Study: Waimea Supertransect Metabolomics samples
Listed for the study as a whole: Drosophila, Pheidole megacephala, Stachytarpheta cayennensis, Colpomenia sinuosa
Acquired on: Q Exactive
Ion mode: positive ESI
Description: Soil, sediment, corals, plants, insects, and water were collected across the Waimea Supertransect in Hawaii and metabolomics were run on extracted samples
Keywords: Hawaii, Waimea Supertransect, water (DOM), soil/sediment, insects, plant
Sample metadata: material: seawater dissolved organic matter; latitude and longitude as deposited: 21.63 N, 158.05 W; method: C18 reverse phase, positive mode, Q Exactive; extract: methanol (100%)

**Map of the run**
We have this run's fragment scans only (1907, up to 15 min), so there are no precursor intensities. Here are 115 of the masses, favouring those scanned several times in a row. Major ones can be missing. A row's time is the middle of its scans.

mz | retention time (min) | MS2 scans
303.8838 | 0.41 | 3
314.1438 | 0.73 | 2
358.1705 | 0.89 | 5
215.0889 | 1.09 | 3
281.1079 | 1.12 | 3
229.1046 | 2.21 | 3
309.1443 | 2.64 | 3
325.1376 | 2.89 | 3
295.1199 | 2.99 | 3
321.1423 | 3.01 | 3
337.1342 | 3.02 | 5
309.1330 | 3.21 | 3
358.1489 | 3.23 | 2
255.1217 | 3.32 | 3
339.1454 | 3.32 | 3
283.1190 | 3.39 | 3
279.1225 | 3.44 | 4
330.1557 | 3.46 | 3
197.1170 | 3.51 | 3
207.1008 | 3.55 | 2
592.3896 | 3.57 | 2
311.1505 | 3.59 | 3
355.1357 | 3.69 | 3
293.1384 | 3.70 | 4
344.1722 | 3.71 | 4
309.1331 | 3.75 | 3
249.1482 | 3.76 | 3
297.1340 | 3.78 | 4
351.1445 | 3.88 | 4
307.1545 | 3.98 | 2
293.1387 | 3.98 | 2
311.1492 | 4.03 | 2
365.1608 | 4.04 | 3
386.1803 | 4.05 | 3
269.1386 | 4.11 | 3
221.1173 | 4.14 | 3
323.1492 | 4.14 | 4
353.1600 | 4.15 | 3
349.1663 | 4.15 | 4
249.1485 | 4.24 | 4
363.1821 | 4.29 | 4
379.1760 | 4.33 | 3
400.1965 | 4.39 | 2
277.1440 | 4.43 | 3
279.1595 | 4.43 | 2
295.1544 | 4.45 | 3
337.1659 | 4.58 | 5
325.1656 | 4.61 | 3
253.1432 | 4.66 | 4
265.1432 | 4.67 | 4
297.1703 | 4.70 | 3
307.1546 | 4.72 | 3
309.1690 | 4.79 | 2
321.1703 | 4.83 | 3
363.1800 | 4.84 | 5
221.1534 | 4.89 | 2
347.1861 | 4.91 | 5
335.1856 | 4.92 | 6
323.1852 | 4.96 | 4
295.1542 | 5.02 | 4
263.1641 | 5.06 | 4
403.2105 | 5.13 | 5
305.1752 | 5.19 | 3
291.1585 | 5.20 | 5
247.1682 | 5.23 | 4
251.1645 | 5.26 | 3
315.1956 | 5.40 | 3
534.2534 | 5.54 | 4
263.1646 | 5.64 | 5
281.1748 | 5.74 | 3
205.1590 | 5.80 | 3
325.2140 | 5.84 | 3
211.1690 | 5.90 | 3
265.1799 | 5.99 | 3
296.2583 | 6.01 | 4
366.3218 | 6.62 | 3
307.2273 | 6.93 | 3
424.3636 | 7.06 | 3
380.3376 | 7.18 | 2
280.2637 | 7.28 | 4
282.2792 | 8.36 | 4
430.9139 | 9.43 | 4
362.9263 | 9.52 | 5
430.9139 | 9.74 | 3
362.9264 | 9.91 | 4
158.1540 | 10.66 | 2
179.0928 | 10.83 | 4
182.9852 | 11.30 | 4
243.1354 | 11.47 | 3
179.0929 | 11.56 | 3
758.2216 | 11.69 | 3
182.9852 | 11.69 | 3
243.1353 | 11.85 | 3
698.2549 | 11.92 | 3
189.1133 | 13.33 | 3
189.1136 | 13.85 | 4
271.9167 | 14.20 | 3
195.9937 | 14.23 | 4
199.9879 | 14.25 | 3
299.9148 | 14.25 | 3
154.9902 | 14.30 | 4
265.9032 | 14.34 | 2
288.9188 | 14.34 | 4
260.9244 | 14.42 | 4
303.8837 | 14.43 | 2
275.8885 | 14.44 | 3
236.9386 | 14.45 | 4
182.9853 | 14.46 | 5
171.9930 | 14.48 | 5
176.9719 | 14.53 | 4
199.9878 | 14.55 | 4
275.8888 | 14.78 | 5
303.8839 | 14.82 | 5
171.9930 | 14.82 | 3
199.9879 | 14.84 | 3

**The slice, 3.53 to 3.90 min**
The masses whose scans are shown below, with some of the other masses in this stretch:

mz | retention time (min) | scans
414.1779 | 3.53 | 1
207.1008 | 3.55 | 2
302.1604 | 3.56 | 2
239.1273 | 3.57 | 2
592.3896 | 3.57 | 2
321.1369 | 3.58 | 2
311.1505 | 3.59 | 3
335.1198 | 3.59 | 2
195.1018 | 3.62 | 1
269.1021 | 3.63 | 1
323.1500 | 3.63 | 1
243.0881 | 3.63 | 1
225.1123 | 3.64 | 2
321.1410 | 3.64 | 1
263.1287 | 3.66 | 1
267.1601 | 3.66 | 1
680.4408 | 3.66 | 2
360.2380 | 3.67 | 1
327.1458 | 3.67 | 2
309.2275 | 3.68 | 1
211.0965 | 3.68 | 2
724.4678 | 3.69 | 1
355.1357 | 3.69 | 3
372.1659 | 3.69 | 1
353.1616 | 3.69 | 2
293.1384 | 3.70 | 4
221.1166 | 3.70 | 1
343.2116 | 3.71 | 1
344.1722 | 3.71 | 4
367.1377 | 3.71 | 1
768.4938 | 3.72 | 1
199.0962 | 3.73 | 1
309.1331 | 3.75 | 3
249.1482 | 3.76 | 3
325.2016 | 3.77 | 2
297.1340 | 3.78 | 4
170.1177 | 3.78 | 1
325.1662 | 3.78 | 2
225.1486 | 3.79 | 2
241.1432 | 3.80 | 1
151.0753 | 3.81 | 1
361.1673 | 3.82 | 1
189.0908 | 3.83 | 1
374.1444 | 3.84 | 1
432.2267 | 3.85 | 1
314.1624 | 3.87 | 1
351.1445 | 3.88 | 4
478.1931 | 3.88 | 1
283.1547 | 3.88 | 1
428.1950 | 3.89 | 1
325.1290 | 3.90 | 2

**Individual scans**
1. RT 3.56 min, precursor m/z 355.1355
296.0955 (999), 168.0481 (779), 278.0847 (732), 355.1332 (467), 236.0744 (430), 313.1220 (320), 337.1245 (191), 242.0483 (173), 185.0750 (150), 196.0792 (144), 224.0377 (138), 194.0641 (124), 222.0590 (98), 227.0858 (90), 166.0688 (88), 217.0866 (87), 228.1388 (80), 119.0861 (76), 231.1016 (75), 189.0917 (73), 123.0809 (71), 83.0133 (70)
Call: Fragments with one fitting formula: 123.0809 C8H11O+, 119.0861 C9H11+, 83.0133 C4H3O2+.

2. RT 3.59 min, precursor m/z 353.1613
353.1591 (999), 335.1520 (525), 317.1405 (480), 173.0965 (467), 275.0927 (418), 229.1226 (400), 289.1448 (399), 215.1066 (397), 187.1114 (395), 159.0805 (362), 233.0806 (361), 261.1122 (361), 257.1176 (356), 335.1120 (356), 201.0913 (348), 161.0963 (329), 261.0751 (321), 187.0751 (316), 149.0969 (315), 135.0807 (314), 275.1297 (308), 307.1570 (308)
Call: The ion is C18H25O7+. A better scan would help confirm this.
Peak assignments:
135.0807 C9H11O+
149.0969 C10H13O+
159.0805 C11H11O+
161.0963 C11H13O+
173.0965 C12H13O+
201.0913 C13H13O2+
229.1226 C15H17O2+
257.1176 C16H17O3+
275.0927 C15H15O5+
275.1297 C16H19O4+ loss of C2H6O3
289.1448 C17H21O4+ loss of CH2O2 + H2O
317.1405 C18H21O5+ loss of 2 H2O
353.1591 C18H25O7+ precursor

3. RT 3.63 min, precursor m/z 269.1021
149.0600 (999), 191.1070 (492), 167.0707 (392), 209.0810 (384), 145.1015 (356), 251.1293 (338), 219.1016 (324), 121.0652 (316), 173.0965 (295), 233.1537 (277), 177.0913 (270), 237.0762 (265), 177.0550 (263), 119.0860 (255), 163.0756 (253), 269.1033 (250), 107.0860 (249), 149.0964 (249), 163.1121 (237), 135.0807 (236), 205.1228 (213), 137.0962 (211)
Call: The ion is C13H17O6+.
Peak assignments:
107.0860 C8H11+
119.0860 C9H11+
121.0652 C8H9O+
135.0807 C9H11O+
137.0962 C9H13O+
145.1015 C11H13+
149.0600 C9H9O2+
149.0964 C10H13O+
163.0756 C10H11O2+
163.1121 C11H15O+
167.0707 C9H11O3+
173.0965 C12H13O+ loss of CH4O5
177.0550 C10H9O3+ loss of C3H8O3
177.0913 C11H13O2+ loss of C2H4O4
191.1070 C12H15O2+ loss of CH2O4
209.0810 C11H13O4+ loss of C2H4O2
237.0762 C12H13O5+ loss of CH4O
269.1033 C13H17O6+ precursor

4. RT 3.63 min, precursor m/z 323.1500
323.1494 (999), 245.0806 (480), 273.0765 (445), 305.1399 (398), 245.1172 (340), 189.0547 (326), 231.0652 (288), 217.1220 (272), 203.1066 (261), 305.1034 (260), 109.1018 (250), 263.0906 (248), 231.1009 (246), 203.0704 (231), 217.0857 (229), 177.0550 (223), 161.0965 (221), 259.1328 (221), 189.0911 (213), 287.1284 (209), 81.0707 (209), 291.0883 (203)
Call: Likely formula C17H22O6 ([M+H]+, ion C17H23O6+).
Peak assignments:
81.0707 C6H9+
109.1018 C8H13+
161.0965 C11H13O+
177.0550 C10H9O3+
189.0547 C11H9O3+
189.0911 C12H13O2+
203.0704 C12H11O3+
287.1284 C17H19O4+ loss of 2 H2O
305.1399 C17H21O5+ loss of H2O
323.1494 C17H23O6+ precursor

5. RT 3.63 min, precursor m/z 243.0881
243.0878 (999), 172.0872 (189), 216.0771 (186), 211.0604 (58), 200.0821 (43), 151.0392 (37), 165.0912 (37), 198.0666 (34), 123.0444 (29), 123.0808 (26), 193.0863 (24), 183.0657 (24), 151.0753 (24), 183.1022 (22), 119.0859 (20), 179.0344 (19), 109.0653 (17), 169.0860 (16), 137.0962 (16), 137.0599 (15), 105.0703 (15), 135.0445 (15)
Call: The ion is C12H11N4O2+.
Peak assignments:
105.0703 C8H9+
119.0859 C9H11+
123.0444 C7H7O2+
135.0445 C8H7O2+
137.0599 C8H9O2+
151.0392 C6H5N3O2+•
172.0872 C10H10N3+ loss of C2HNO2
198.0666 C11H8N3O+ loss of CH3NO
200.0821 C11H10N3O+ loss of HNCO
216.0771 C11H10N3O2+ loss of HCN
243.0878 C12H11N4O2+ precursor

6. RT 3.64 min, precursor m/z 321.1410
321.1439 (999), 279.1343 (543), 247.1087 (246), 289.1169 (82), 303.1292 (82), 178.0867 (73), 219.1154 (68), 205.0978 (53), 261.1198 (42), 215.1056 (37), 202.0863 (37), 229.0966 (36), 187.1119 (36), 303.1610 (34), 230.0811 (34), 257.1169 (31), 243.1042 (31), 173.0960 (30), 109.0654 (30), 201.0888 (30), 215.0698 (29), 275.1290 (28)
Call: Losses from the precursor: CH4O to 289.1169. Fragments with one fitting formula: 109.0654 C7H9O+.

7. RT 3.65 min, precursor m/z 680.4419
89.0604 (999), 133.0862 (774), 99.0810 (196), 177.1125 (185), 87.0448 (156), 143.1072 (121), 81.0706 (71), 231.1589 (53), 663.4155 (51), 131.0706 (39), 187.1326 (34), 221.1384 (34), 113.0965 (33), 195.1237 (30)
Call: Tentatively OCCOCCOCCOCCOCCOCCOCCCCOCCOCCOCCOCCOCCOCCOCCO or a related isomer (C30H62O15, [M+NH4]+).
Peak assignments:
81.0706 C6H9+
87.0448 C4H7O2+
89.0604 C4H9O2+
99.0810 C6H11O+
133.0862 C6H13O3+
143.1072 C8H15O2+
177.1125 C8H17O4+

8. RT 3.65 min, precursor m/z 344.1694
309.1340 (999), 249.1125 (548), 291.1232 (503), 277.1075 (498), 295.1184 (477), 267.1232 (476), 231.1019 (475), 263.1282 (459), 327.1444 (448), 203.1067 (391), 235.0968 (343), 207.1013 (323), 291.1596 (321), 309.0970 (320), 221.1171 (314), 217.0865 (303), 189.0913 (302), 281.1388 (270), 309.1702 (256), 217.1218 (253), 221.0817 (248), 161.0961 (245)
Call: Likely formula C16H22O7 ([M+NH4]+, ion C16H26NO7+).
Peak assignments:
161.0961 C11H13O+
189.0913 C12H13O2+
203.1067 C13H15O2+
217.0865 C13H13O3+
231.1019 C14H15O3+
235.0968 C13H15O4+
249.1125 C14H17O4+
263.1282 C15H19O4+
267.1232 C14H19O5+ loss of C2H7NO2
277.1075 C15H17O5+
281.1388 C15H21O5+ loss of CH5NO2
291.1232 C16H19O5+ loss of 2 H2O + NH3
295.1184 C15H19O6+
309.1340 C16H21O6+ loss of H2O + NH3
327.1444 C16H23O7+ loss of NH3

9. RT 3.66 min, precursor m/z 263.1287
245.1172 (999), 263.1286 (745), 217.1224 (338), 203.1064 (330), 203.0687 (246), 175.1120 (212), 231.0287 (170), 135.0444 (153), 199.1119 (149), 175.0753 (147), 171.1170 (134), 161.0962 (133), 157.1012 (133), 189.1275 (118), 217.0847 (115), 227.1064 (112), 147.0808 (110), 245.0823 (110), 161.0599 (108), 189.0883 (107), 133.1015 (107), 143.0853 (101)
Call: The ion is C15H19O4+.

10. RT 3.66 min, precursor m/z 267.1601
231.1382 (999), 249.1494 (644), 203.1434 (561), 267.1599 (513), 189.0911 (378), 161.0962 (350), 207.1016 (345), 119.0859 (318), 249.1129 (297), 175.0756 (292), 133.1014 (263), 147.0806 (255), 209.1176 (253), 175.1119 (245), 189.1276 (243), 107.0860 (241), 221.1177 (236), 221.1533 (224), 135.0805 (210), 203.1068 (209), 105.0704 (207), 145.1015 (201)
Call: The ion is C15H23O4+.
Peak assignments:
105.0704 C8H9+
107.0860 C8H11+
119.0859 C9H11+
133.1014 C10H13+
135.0805 C9H11O+
145.1015 C11H13+
147.0806 C10H11O+
161.0962 C11H13O+
175.1119 C12H15O+ loss of C3H8O3
189.0911 C12H13O2+
189.1276 C13H17O+ loss of C2H6O3
203.1068 C13H15O2+
203.1434 C14H19O+ loss of CH2O2 + H2O
207.1016 C12H15O3+ loss of C3H8O
209.1176 C12H17O3+ loss of C3H6O
221.1177 C13H17O3+ loss of C2H6O
231.1382 C15H19O2+ loss of 2 H2O
249.1494 C15H21O3+ loss of H2O
267.1599 C15H23O4+ precursor

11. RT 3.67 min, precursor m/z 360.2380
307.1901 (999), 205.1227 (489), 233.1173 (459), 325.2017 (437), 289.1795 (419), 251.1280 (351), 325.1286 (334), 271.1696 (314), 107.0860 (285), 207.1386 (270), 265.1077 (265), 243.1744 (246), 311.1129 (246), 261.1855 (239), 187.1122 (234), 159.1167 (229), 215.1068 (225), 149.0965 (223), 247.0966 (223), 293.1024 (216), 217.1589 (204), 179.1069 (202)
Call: The ion is C18H34NO6+. A better scan would help confirm this.

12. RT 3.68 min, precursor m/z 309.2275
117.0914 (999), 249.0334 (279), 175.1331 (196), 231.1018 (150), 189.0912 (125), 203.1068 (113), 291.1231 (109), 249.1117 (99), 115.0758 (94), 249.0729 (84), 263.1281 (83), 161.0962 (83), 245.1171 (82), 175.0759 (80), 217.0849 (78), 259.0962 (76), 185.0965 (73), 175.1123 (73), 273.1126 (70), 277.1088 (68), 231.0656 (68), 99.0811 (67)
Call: Tentatively PPG (5), CC(O)COC(C)COC(C)COC(C)COC(C)CO or a related isomer (C15H32O6, [M+H]+).
Peak assignments:
99.0811 C6H11O+
115.0758 C6H11O2+
117.0914 C6H13O2+
161.0962 C11H13O+
175.1331 C9H19O3+

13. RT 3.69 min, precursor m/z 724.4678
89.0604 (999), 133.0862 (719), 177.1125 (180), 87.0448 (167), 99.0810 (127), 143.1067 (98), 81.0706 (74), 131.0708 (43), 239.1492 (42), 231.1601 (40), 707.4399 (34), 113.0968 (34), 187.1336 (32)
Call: Tentative composition C32H70NO16+.
Possible structures for C32H66O16 [M+NH4]+ (probability):
OCCOCCOCCOCCOCCOCCOCCOCCCCOCCOCCOCCOCCOCCOCCOCCO (in silico), p=11%
CCOCCOCCOCCOCCOCCOCCOCCOCCOCCOCCOCCOCCOCCOCCOCCO, p=4%
something else, p=85%
Peak assignments:
81.0706 C6H9+
87.0448 C4H7O2+
89.0604 C4H9O2+
99.0810 C6H11O+
131.0708 C6H11O3+
133.0862 C6H13O3+
143.1067 C8H15O2+
177.1125 C8H17O4+
231.1601 C12H23O4+
239.1492 C10H23O6+

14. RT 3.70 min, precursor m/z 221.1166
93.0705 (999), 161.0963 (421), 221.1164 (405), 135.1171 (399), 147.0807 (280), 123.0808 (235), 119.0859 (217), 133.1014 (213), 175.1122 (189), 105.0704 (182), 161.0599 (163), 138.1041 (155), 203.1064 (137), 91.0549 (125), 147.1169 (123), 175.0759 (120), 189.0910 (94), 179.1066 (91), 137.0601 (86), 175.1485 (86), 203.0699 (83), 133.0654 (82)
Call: The ion is C13H17O3+.
Peak assignments:
91.0549 C7H7+
93.0705 C7H9+
105.0704 C8H9+
119.0859 C9H11+
123.0808 C8H11O+ loss of C5H6O2
133.0654 C9H9O+ loss of C4H8O2
133.1014 C10H13+ loss of C3H4O3
135.1171 C10H15+ loss of C3H2O3
137.0601 C8H9O2+ loss of C5H8O
147.0807 C10H11O+ loss of C3H6O2
147.1169 C11H15+ loss of C2H2O3
161.0599 C10H9O2+ loss of C3H8O
161.0963 C11H13O+ loss of C2H4O2
175.0759 C11H11O2+ loss of C2H6O
175.1122 C12H15O+ loss of CH2O2
179.1066 C11H15O2+ loss of C2H2O
189.0910 C12H13O2+ loss of CH4O
221.1164 C13H17O3+ precursor

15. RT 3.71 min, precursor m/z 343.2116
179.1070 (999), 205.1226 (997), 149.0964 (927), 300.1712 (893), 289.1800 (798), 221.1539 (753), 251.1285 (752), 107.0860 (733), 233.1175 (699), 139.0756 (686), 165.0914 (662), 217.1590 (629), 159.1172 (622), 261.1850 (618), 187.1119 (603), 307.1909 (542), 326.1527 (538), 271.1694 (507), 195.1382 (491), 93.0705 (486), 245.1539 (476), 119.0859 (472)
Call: Likely formula C18H30O6 ([M+H]+, ion C18H31O6+).
Peak assignments:
93.0705 C7H9+
107.0860 C8H11+
119.0859 C9H11+
139.0756 C8H11O2+
149.0964 C10H13O+
159.1172 C12H15+
165.0914 C10H13O2+
179.1070 C11H15O2+
187.1119 C13H15O+
195.1382 C12H19O2+
217.1590 C15H21O+
221.1539 C14H21O2+
245.1539 C16H21O2+
261.1850 C17H25O2+
271.1694 C18H23O2+
289.1800 C18H25O3+ loss of 3 H2O
307.1909 C18H27O4+ loss of 2 H2O

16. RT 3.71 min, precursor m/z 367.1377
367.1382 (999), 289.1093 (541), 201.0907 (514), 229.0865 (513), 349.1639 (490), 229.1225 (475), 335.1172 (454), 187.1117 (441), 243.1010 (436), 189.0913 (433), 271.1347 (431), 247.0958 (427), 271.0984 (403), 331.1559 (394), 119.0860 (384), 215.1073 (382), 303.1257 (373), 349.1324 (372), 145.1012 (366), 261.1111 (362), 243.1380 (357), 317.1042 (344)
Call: Likely formula C18H22O8 ([M+H]+, ion C18H23O8+).
Peak assignments:
119.0860 C9H11+
145.1012 C11H13+
187.1117 C13H15O+
189.0913 C12H13O2+
215.1073 C14H15O2+
229.0865 C14H13O3+
229.1225 C15H17O2+
271.0984 C16H15O4+
271.1347 C17H19O3+ loss of CH4O5
289.1093 C16H17O5+ loss of C2H6O3
317.1042 C17H17O6+
367.1382 C18H23O8+ precursor

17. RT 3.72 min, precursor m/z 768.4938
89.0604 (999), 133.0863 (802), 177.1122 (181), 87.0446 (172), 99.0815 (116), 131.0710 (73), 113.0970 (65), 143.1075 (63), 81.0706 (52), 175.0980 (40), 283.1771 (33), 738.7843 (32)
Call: Likely formula C34H70O17 ([M+NH4]+, ion C34H74NO17+). Class: Organooxygen compounds.
Possible structures for C34H70O17 [M+NH4]+ (probability):
CCC(CO)(COCCOCCOCCOCCOCCOCCOCCO)COCCOCCOCCOCCOCCOCCOCCO (in silico), p=7%
CCC(COCCOCCOCCOCCO)(COCCOCCOCCOCCOCCO)COCCOCCOCCOCCOCCO (in silico), p=4%
something else, p=89%
Peak assignments:
81.0706 C6H9+
87.0446 C4H7O2+
89.0604 C4H9O2+
99.0815 C6H11O+
113.0970 C7H13O+
131.0710 C6H11O3+
133.0863 C6H13O3+
143.1075 C8H15O2+
175.0980 C8H15O4+
177.1122 C8H17O4+

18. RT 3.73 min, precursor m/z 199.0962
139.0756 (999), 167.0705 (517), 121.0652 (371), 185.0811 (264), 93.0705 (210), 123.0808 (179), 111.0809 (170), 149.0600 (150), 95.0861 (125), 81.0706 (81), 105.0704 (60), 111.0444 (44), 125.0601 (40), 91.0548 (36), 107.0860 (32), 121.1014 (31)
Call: Likely formula C10H14O4 ([M+H]+, ion C10H15O4+).
Peak assignments:
81.0706 C6H9+
93.0705 C7H9+
95.0861 C7H11+
105.0704 C8H9+ loss of C2H6O4
111.0444 C6H7O2+ loss of C4H8O2
111.0809 C7H11O+ loss of C3H4O3
121.0652 C8H9O+ loss of C2H6O3
123.0808 C8H11O+ loss of C2H4O3
139.0756 C8H11O2+ loss of C2H4O2
149.0600 C9H9O2+
167.0705 C9H11O3+ loss of CH4O
185.0811 C9H13O4+ loss of CH2

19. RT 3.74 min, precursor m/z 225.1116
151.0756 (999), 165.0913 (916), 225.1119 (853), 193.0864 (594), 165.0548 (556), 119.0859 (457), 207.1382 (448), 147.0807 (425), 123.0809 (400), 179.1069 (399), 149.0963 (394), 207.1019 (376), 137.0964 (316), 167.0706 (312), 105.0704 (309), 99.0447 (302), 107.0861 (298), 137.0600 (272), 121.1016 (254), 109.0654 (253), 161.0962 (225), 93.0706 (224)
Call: The ion is C12H17O4+.
Peak assignments:
93.0706 C7H9+
99.0447 C5H7O2+
105.0704 C8H9+
107.0861 C8H11+
109.0654 C7H9O+
119.0859 C9H11+
121.1016 C9H13+
123.0809 C8H11O+
137.0600 C8H9O2+ loss of C4H8O2
137.0964 C9H13O+ loss of C3H4O3
147.0807 C10H11O+ loss of C2H6O3
149.0963 C10H13O+ loss of C2H4O3
151.0756 C9H11O2+ loss of C3H6O2
161.0962 C11H13O+ loss of CH2O2 + H2O
165.0548 C9H9O3+ loss of C3H8O
165.0913 C10H13O2+ loss of C2H4O2
167.0706 C9H11O3+ loss of C3H6O
179.1069 C11H15O2+ loss of CH2O2
193.0864 C11H13O3+ loss of CH4O
207.1019 C12H15O3+ loss of H2O
225.1119 C12H17O4+ precursor

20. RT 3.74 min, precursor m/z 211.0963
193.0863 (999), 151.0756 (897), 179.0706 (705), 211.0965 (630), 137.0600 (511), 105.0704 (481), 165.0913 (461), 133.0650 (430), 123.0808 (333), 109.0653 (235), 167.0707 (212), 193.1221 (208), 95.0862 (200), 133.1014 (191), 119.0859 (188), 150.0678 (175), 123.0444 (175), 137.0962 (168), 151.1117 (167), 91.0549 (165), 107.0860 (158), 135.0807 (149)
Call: The ion is C11H15O4+.
Peak assignments:
91.0549 C7H7+
95.0862 C7H11+
105.0704 C8H9+
107.0860 C8H11+
109.0653 C7H9O+
119.0859 C9H11+ loss of C2H4O4
123.0444 C7H7O2+ loss of C4H8O2
123.0808 C8H11O+ loss of C3H4O3
133.0650 C9H9O+ loss of C2H6O3
133.1014 C10H13+ loss of CH2O4
135.0807 C9H11O+ loss of C2H4O3
137.0600 C8H9O2+ loss of C3H6O2
137.0962 C9H13O+ loss of C2H2O3
150.0678 C9H10O2+•
151.0756 C9H11O2+ loss of C2H4O2
165.0913 C10H13O2+ loss of CH2O2
167.0707 C9H11O3+ loss of C2H4O
179.0706 C10H11O3+ loss of CH4O
193.0863 C11H13O3+ loss of H2O
211.0965 C11H15O4+ precursor

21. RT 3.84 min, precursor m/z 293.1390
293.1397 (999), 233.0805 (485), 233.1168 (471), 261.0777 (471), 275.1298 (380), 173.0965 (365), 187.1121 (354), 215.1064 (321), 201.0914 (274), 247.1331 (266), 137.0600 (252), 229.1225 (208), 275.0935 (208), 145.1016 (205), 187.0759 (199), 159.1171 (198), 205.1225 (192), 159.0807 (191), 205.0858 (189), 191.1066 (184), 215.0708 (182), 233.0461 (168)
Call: The ion is C16H21O5+.
Peak assignments:
137.0600 C8H9O2+
145.1016 C11H13+
159.0807 C11H11O+
159.1171 C12H15+
173.0965 C12H13O+
187.0759 C12H11O2+
187.1121 C13H15O+
191.1066 C12H15O2+
201.0914 C13H13O2+ loss of C3H8O3
205.1225 C13H17O2+ loss of C3H4O3
215.0708 C13H11O3+
229.1225 C15H17O2+ loss of CH2O2 + H2O
247.1331 C15H19O3+ loss of CH2O2
275.1298 C16H19O4+ loss of H2O
293.1397 C16H21O5+ precursor

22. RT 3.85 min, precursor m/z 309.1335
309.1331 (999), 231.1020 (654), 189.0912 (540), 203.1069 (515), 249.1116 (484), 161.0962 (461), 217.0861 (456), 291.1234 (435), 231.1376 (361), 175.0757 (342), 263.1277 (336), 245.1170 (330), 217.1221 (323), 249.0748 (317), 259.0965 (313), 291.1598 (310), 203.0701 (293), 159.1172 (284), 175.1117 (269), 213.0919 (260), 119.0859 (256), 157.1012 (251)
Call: Likely formula C16H20O6 ([M+H]+, ion C16H21O6+).
Peak assignments:
119.0859 C9H11+
157.1012 C12H13+
159.1172 C12H15+
161.0962 C11H13O+
175.0757 C11H11O2+
175.1117 C12H15O+
189.0912 C12H13O2+
203.1069 C13H15O2+
213.0919 C14H13O2+
217.0861 C13H13O3+ loss of C3H8O3
231.1020 C14H15O3+ loss of C2H6O3
291.1234 C16H19O5+ loss of H2O
309.1331 C16H21O6+ precursor

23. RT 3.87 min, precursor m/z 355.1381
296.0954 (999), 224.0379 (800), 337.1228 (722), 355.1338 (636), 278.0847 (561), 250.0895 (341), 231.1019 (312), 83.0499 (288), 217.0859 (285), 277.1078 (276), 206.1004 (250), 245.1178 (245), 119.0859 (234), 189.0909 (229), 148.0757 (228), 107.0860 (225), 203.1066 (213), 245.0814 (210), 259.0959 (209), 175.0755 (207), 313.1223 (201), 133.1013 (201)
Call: Reads as calcium adduct ion (CaC15H27N2O3S+).

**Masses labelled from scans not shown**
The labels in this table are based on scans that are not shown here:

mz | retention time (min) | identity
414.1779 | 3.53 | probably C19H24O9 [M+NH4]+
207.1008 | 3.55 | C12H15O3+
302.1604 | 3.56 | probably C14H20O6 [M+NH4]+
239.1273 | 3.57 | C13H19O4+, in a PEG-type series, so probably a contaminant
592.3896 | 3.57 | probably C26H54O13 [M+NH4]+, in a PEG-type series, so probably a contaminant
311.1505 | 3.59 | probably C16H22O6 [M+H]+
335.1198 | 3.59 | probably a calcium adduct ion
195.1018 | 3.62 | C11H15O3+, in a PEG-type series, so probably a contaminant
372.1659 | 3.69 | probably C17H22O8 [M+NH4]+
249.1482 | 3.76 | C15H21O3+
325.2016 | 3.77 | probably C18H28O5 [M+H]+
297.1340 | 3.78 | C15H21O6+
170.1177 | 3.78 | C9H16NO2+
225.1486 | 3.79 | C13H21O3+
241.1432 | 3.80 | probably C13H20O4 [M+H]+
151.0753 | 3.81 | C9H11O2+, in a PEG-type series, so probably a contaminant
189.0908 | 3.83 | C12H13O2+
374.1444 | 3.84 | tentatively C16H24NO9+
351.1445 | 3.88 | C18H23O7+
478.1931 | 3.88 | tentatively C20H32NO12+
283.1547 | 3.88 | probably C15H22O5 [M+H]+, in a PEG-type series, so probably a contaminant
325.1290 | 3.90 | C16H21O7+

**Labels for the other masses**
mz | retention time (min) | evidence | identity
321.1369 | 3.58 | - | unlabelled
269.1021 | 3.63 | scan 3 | C13H17O6+
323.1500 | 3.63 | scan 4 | probably C17H22O6 [M+H]+
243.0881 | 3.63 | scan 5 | C12H11N4O2+
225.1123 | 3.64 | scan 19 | C12H17O4+
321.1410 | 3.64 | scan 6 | unlabelled
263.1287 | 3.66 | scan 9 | probably C15H19O4+
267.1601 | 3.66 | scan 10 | C15H23O4+
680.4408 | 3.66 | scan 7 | tentatively OCCOCCOCCOCCOCCOCCOCCCCOCCOCCOCCOCCOCCOCCOCCO or an isomer, C30H62O15 [M+NH4]+, usually a lab contaminant
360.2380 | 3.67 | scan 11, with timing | probably [M+NH4]+ of the molecule that gives 343.2116 (C18H30O6)
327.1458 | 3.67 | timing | probably [M+H]+ of the molecule that gives 344.1722 (C16H22O7)
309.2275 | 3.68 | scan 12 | tentatively PPG (5) or an isomer, C15H32O6 [M+H]+, usually a lab contaminant
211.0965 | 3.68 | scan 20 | C11H15O4+
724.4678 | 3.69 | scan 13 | tentatively C32H70NO16+, in a PEG-type series, so probably a contaminant
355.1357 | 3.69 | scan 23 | probably a calcium adduct ion
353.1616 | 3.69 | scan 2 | probably C18H25O7+
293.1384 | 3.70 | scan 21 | C16H21O5+
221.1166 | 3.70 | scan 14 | C13H17O3+
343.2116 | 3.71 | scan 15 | probably C18H30O6 [M+H]+
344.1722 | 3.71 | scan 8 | probably C16H22O7 [M+NH4]+
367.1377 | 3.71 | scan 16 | probably C18H22O8 [M+H]+
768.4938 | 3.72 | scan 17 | probably C34H70O17 [M+NH4]+, in a PEG-type series, so probably a contaminant
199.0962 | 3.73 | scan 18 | probably C10H14O4 [M+H]+
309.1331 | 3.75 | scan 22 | probably C16H20O6 [M+H]+
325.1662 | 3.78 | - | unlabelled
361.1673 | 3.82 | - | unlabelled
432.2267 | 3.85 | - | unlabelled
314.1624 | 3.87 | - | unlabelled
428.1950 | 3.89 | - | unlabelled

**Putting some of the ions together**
- At 3.71 min, 2 masses probably come from one molecule, C18H30O6: 343.2116 [M+H]+ and 360.2380 [M+NH4]+.
- At 3.71 min, 2 masses probably come from one molecule, C16H22O7: 344.1722 [M+NH4]+ and 327.1458 [M+H]+.